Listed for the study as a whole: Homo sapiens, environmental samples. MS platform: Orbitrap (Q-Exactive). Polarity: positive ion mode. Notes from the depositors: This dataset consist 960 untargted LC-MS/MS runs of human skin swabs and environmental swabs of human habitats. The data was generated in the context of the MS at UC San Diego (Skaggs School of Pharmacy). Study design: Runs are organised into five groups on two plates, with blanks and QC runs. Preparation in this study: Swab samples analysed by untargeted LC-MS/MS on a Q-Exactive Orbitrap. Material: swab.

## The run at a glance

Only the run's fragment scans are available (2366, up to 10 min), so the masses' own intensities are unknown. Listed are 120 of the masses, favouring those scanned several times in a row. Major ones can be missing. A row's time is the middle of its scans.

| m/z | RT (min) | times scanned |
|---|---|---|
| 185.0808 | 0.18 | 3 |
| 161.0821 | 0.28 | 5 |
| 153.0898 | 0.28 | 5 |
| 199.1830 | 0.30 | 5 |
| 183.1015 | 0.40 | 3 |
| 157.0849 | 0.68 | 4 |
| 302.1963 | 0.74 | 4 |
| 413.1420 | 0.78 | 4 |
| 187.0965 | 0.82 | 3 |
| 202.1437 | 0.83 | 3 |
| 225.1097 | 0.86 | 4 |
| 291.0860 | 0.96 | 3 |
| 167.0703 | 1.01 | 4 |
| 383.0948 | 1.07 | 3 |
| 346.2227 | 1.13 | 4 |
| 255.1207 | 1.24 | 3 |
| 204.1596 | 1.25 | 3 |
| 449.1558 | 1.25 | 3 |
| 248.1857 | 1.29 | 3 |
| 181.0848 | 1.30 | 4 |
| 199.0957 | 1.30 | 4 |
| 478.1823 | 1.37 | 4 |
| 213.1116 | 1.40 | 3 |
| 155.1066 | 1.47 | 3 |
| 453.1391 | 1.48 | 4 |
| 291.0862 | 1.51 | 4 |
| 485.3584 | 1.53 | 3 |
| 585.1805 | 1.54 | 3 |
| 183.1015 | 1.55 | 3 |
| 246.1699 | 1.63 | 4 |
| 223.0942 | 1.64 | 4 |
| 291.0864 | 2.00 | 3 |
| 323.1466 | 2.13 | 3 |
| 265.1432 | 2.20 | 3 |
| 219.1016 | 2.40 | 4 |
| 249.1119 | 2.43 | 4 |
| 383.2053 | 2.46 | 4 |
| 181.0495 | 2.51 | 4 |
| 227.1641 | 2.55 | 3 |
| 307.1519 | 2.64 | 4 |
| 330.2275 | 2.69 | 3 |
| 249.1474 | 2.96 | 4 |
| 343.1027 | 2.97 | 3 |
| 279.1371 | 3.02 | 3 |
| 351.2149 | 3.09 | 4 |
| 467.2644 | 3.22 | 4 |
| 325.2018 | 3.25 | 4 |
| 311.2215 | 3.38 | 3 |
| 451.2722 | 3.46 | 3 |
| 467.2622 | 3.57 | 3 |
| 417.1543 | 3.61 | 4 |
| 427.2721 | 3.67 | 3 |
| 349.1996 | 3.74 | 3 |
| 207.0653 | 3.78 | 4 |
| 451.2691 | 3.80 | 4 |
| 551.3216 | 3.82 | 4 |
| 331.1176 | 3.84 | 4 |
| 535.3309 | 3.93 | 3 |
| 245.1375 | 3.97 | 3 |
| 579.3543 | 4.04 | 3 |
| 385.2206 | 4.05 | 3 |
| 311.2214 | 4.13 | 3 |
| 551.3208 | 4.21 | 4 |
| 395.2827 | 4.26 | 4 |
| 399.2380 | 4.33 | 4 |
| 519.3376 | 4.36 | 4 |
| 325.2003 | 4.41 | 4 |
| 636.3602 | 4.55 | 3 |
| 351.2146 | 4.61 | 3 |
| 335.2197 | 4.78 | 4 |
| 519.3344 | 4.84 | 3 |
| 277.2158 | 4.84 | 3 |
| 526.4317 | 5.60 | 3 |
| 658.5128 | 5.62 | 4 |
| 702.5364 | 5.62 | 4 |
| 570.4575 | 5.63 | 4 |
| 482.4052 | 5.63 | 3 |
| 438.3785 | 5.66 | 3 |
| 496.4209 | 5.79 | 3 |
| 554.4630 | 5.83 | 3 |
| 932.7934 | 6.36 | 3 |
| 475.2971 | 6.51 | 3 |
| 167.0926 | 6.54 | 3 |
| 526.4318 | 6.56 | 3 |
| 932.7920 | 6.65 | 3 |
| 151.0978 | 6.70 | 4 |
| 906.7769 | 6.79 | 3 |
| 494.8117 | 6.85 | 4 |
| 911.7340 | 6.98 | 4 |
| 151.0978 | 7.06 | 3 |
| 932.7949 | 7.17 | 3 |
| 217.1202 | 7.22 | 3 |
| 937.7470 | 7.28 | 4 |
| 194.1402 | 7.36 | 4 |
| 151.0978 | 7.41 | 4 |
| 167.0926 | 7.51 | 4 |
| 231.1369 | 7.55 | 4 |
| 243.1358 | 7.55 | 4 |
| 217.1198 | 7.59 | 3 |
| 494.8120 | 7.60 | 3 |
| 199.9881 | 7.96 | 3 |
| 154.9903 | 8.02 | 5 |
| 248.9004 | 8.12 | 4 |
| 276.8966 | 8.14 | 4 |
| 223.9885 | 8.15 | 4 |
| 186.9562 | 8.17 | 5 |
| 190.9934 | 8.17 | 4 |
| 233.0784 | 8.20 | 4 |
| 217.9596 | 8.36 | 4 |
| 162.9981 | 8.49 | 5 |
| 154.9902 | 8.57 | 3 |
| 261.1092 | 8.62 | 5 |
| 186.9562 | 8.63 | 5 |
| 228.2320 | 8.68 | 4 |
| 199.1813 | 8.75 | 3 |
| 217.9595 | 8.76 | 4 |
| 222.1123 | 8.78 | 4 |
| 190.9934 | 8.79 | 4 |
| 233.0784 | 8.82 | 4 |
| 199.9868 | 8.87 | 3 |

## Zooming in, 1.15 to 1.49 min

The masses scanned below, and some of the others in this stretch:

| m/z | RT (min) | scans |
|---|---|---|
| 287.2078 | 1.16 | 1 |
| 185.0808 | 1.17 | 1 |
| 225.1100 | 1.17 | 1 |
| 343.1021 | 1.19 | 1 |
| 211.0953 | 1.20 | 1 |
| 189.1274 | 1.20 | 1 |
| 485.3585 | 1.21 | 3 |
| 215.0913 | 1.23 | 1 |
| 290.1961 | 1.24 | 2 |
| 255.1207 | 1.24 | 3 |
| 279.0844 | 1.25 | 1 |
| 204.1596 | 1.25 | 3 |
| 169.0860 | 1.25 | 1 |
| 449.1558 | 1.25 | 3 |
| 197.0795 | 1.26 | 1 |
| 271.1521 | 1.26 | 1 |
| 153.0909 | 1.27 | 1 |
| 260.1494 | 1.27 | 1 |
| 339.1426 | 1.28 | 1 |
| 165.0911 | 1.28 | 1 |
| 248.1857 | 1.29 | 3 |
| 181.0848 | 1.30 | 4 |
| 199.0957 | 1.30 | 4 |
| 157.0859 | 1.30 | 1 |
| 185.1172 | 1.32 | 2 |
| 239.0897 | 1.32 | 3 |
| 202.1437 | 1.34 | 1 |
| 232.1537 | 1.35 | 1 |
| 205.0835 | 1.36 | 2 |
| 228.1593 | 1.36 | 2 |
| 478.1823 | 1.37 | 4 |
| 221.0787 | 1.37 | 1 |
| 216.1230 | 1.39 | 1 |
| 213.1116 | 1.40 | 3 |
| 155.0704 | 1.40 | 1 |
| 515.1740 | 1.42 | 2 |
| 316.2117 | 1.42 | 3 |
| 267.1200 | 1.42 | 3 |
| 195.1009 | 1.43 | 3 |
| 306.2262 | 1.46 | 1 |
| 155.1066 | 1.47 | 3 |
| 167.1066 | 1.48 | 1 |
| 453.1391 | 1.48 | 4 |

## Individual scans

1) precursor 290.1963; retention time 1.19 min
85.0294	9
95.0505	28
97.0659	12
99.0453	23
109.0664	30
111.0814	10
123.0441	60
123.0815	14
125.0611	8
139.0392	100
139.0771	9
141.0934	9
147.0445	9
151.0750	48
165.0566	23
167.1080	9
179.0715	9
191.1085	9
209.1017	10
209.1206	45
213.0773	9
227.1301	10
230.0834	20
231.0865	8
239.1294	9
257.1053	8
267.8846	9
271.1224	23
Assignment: Ion formula probably C14H28NO5+. A better scan would help confirm this. Estimated probability 0.80.
Peaks:
- 85.0294: C4H5O2+
- 111.0814: C7H11O+
- 123.0441: C7H7O2+
- 139.0392: C7H7O3+
- 147.0445: C9H7O2+
- 151.0750: C9H11O2+

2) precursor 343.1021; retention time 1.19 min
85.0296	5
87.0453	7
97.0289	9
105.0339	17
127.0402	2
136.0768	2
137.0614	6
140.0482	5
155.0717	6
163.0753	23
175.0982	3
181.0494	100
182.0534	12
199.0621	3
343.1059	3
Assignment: Ion formula C15H19O9+; adduct and structure open. A better scan would help confirm this. Estimated probability 0.90.
Peaks:
- 97.0289: C5H5O2+
- 105.0339: C7H5O+
- 163.0753: C10H11O2+
- 181.0494: C9H9O4+
- 343.1059: precursor

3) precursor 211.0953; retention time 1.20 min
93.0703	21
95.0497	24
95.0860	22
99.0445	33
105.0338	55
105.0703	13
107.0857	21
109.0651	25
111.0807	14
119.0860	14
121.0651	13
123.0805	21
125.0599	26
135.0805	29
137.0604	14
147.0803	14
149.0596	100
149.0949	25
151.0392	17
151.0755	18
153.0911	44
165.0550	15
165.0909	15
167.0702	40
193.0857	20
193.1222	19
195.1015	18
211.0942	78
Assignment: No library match. No confident formula. Mass differences fit H2O to 193.0857, CH2O2 to 165.0909, CH2O2 + H2O to 147.0803. Low-mass fragments fit 137.0604 C8H9O2+, 125.0599 C7H9O2+, 121.0651 C8H9O+, 119.0860 C9H11+, 111.0807 C7H11O+, 109.0651 C7H9O+, 107.0857 C8H11+, 105.0703 C8H9+, 99.0445 C5H7O2+, 95.0860 C7H11+, 95.0497 C6H7O+, 93.0703 C7H9+.

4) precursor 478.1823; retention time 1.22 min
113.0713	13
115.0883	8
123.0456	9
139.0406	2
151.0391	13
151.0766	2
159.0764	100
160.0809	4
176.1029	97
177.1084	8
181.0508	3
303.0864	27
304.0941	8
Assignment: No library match. No confident formula. Low-mass fragments fit 159.0764 C6H11N2O3+, 113.0713 C5H9N2O+.

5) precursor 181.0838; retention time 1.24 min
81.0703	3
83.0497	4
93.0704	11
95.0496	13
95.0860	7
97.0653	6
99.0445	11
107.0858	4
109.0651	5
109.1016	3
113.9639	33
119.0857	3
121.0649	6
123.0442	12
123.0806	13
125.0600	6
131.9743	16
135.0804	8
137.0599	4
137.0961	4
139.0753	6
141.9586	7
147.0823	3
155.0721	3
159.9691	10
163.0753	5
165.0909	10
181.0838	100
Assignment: Ion formula probably C8H14NaO3+. This spectrum alone may not be enough to confirm it.

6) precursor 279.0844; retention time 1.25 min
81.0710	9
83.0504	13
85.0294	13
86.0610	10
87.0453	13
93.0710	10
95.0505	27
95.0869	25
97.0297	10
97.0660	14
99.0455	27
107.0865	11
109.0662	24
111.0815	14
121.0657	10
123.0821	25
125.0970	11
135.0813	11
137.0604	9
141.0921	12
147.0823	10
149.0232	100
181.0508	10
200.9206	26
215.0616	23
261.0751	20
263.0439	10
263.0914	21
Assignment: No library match. No confident formula. Mass differences fit H2O to 261.0751. Low-mass fragments fit 137.0604 C8H9O2+, 121.0657 C8H9O+, 86.0610 C4H8NO+, 85.0294 C4H5O2+.

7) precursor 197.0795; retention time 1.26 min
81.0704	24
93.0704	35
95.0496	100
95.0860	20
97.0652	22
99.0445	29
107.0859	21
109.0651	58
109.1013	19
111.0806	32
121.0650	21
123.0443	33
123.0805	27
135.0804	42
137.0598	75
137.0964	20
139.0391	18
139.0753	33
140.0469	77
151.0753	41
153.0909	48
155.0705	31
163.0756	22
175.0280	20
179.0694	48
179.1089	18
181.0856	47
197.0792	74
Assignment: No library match. No confident formula. Mass differences fit H2O to 179.0694, CO2 to 153.0909, CH2O2 to 151.0753, C2H4O2 to 137.0598. Low-mass fragments fit 155.0705 C8H11O3+, 139.0391 C7H7O3+, 137.0964 C9H13O+, 123.0443 C7H7O2+, 121.0650 C8H9O+, 111.0806 C7H11O+, 109.1013 C8H13+, 109.0651 C7H9O+, 107.0859 C8H11+, 99.0445 C5H7O2+, 97.0652 C6H9O+, 95.0860 C7H11+, 95.0496 C6H7O+, 93.0704 C7H9+, 81.0704 C6H9+.

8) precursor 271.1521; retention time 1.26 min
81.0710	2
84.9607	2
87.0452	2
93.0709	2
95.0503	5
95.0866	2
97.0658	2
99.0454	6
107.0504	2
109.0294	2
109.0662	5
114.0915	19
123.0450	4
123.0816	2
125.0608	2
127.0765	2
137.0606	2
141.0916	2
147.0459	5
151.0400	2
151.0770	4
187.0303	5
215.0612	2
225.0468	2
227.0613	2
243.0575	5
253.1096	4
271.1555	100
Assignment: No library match. No confident formula. Low-mass fragments fit 114.0915 C6H12NO+.

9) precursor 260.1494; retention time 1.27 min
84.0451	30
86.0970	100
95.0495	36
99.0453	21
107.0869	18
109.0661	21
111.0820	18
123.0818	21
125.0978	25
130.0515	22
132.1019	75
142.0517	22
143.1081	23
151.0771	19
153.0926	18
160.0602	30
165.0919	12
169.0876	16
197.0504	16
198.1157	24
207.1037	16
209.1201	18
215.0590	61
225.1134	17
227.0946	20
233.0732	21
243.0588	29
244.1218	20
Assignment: Likely formula C12H21NO5 ([M+H]+, ion C12H22NO5+).

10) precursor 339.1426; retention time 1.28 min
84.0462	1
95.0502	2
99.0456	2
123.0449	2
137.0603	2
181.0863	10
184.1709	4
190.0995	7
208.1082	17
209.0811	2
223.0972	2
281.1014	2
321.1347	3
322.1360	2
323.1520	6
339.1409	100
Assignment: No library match. Candidate ion formulas, none certain: C15H24NaO7+, score 0.25. Low-mass fragments fit 137.0603 C8H9O2+, 123.0449 C7H7O2+.

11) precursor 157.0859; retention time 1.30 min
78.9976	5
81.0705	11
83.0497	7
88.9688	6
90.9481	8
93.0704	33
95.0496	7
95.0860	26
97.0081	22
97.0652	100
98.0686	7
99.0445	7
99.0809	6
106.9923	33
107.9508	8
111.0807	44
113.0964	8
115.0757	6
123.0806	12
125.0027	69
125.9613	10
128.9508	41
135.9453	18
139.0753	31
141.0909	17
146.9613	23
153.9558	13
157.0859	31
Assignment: Likely formula C8H12O3 ([M+H]+, ion C8H13O3+).

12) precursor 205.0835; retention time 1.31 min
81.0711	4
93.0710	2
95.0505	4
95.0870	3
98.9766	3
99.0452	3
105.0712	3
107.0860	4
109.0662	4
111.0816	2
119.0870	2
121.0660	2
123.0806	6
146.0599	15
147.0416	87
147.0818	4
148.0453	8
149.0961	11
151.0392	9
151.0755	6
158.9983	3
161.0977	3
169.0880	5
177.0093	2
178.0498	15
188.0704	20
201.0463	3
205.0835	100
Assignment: Likely formula C10H14O3 ([M+Na]+, ion C10H14NaO3+). A better scan would help confirm this. Estimated probability 0.79.
Peaks:
- 107.0860: C8H11+
- 147.0416: C7H8NaO2+
- 151.0755: C9H11O2+
- 205.0835: precursor

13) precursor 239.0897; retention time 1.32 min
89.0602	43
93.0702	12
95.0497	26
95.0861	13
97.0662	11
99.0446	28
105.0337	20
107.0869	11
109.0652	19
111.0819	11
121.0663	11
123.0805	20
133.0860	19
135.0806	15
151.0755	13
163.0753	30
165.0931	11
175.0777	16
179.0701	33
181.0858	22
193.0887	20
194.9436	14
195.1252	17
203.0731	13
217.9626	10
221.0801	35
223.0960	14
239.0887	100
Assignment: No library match. No confident formula. Mass differences fit H2O to 221.0801. Low-mass fragments fit 109.0652 C7H9O+, 99.0446 C5H7O2+, 95.0861 C7H11+, 95.0497 C6H7O+, 93.0702 C7H9+, 89.0602 C4H9O2+.

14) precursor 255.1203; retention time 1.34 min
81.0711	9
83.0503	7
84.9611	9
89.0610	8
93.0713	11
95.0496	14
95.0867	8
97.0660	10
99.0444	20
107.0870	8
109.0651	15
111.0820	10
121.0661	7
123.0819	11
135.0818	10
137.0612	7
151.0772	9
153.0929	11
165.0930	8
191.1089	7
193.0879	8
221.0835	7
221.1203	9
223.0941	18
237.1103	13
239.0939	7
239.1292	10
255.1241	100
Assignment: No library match. No confident formula. Mass differences fit H2O to 237.1103, CH4O to 223.0941. Low-mass fragments fit 99.0444 C5H7O2+.

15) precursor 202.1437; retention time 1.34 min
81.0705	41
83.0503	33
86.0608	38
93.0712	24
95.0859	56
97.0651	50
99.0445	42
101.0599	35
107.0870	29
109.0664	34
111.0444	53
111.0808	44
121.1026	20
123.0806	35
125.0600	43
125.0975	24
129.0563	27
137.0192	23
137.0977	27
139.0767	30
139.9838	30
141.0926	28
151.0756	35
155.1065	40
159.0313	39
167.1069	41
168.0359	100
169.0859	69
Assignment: Ion formula probably C10H20NO3+.

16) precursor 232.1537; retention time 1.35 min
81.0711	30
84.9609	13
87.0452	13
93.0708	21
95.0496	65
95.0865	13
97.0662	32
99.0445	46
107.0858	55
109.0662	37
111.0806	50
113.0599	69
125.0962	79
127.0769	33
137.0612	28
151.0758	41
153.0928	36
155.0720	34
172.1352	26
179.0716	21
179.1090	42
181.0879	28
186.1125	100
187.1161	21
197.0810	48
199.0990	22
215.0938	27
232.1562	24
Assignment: Ion formula C11H22NO4+; adduct and structure open.

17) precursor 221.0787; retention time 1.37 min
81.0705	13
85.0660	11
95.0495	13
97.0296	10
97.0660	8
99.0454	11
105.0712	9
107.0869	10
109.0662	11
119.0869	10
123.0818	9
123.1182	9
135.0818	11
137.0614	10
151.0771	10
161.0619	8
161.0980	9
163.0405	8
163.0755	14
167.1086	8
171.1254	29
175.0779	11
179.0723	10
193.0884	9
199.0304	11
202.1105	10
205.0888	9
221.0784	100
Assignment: Ion formula probably C10H14NaO4+. A better scan would help confirm this.

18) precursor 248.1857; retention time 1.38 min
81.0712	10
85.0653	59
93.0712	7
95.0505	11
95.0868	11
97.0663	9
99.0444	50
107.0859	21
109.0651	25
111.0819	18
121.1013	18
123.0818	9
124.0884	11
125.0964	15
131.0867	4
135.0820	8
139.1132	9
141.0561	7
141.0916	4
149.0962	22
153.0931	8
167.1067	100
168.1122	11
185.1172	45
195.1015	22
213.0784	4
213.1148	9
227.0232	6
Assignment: Likely formula C12H22O4 ([M+NH4]+, ion C12H26NO4+). Estimated probability 0.85.
Peaks:
- 85.0653: C5H9O+
- 99.0444: C5H7O2+
- 107.0859: C8H11+
- 109.0651: C7H9O+
- 167.1067: C10H15O2+
- 185.1172: C10H17O3+

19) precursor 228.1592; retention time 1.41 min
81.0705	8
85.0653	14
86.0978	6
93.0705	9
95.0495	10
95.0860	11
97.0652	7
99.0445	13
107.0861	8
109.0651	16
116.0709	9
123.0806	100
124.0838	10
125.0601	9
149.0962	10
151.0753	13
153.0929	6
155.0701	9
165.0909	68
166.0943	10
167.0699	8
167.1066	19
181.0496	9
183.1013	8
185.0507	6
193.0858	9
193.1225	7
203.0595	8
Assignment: Likely formula C12H18O3 ([M+NH4]+, ion C12H22NO3+). Estimated probability 0.79.
Peaks:
- 81.0705: C6H9+
- 85.0653: C5H9O+
- 93.0705: C7H9+
- 95.0495: C6H7O+
- 95.0860: C7H11+
- 97.0652: C6H9O+
- 99.0445: C5H7O2+
- 107.0861: C8H11+
- 109.0651: C7H9O+
- 125.0601: C7H9O2+
- 151.0753: C9H11O2+
- 155.0701: C8H11O3+
- 165.0909: C10H13O2+
- 167.1066: C10H15O2+
- 183.1013: C10H15O3+
- 193.1225: C12H17O2+
Possible structures for C12H18O3 [M+NH4]+ (probability):
- Jasmonic acid, CCC=CCC1C(=O)CCC1CC(=O)O (0.10)
- none of these (0.90)

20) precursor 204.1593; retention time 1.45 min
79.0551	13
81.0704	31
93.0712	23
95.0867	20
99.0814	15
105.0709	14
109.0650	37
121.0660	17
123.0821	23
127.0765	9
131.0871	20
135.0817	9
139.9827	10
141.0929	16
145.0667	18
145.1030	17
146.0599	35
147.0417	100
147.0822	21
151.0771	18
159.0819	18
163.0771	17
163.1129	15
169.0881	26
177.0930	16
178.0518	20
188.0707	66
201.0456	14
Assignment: Ion formula probably C10H22NO3+. Some main peaks are unassigned, so the spectrum may be mixed.

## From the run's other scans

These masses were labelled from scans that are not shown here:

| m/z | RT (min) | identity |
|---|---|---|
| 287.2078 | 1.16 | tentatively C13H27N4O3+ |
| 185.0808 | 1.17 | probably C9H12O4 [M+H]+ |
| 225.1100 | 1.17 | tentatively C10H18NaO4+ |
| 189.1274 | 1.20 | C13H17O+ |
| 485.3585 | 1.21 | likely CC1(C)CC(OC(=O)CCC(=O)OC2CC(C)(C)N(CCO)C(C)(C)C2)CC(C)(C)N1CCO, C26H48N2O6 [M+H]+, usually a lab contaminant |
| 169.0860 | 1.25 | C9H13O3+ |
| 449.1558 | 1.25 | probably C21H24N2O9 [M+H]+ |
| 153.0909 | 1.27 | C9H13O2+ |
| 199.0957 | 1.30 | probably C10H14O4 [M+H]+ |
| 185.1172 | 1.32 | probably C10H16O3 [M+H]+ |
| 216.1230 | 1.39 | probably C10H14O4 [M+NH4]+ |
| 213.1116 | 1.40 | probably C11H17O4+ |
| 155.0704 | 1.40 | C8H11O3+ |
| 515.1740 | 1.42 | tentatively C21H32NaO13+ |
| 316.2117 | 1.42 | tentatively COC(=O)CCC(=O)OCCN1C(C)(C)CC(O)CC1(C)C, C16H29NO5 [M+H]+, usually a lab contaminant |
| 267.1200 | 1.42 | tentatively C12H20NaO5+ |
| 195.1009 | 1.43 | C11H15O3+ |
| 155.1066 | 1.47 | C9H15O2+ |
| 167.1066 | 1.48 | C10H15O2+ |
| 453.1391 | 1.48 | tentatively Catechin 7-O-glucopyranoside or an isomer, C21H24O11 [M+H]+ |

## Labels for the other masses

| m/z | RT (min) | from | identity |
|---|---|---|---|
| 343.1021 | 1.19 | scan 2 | probably C15H19O9+ |
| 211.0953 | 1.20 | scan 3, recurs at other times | unknown (perhaps background, or a peak's tail) |
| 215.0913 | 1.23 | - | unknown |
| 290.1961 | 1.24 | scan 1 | tentatively C14H28NO5+ |
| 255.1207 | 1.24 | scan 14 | unknown |
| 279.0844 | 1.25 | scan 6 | unknown |
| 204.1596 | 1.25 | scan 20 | tentatively C10H22NO3+ (the spectrum may be mixed) |
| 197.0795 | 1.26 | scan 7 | unknown |
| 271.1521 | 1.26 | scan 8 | unknown |
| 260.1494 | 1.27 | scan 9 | probably C12H21NO5 [M+H]+ |
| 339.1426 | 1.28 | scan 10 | unknown |
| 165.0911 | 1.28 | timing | probably [M+H-H2O]+ of the molecule that gives 205.0835 (C10H14O3) |
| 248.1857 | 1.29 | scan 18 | probably C12H22O4 [M+NH4]+ |
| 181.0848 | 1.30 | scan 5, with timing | tentatively C8H14NaO3+, though it may just be [M+H-H2O]+ of the molecule that gives 199.0957 (C10H14O4) |
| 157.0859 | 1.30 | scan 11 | probably C8H12O3 [M+H]+ |
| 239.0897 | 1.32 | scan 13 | unknown |
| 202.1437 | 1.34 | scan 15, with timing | probably [M+NH4]+ of the molecule that gives 185.1172 (C10H16O3) |
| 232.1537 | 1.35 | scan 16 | probably C11H22NO4+ |
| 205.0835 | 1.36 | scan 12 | probably C10H14O3 [M+Na]+ |
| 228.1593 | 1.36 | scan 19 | probably C12H18O3 [M+NH4]+ |
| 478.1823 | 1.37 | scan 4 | unknown |
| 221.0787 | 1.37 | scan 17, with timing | probably [M+Na]+ of the molecule that gives 216.1230 (C10H14O4) |
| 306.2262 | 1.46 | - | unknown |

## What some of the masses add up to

- At 1.32 min, 2 masses probably come from one molecule, C10H16O3: 185.1172 [M+H]+ and 202.1437 [M+NH4]+.
- At 1.36 min, 2 masses probably come from one molecule, C10H14O3: 205.0835 [M+Na]+ and 165.0911 [M+H-H2O]+.
- At 1.39 min, 2 masses probably come from one molecule, C10H14O4: 216.1230 [M+NH4]+ and 221.0787 [M+Na]+.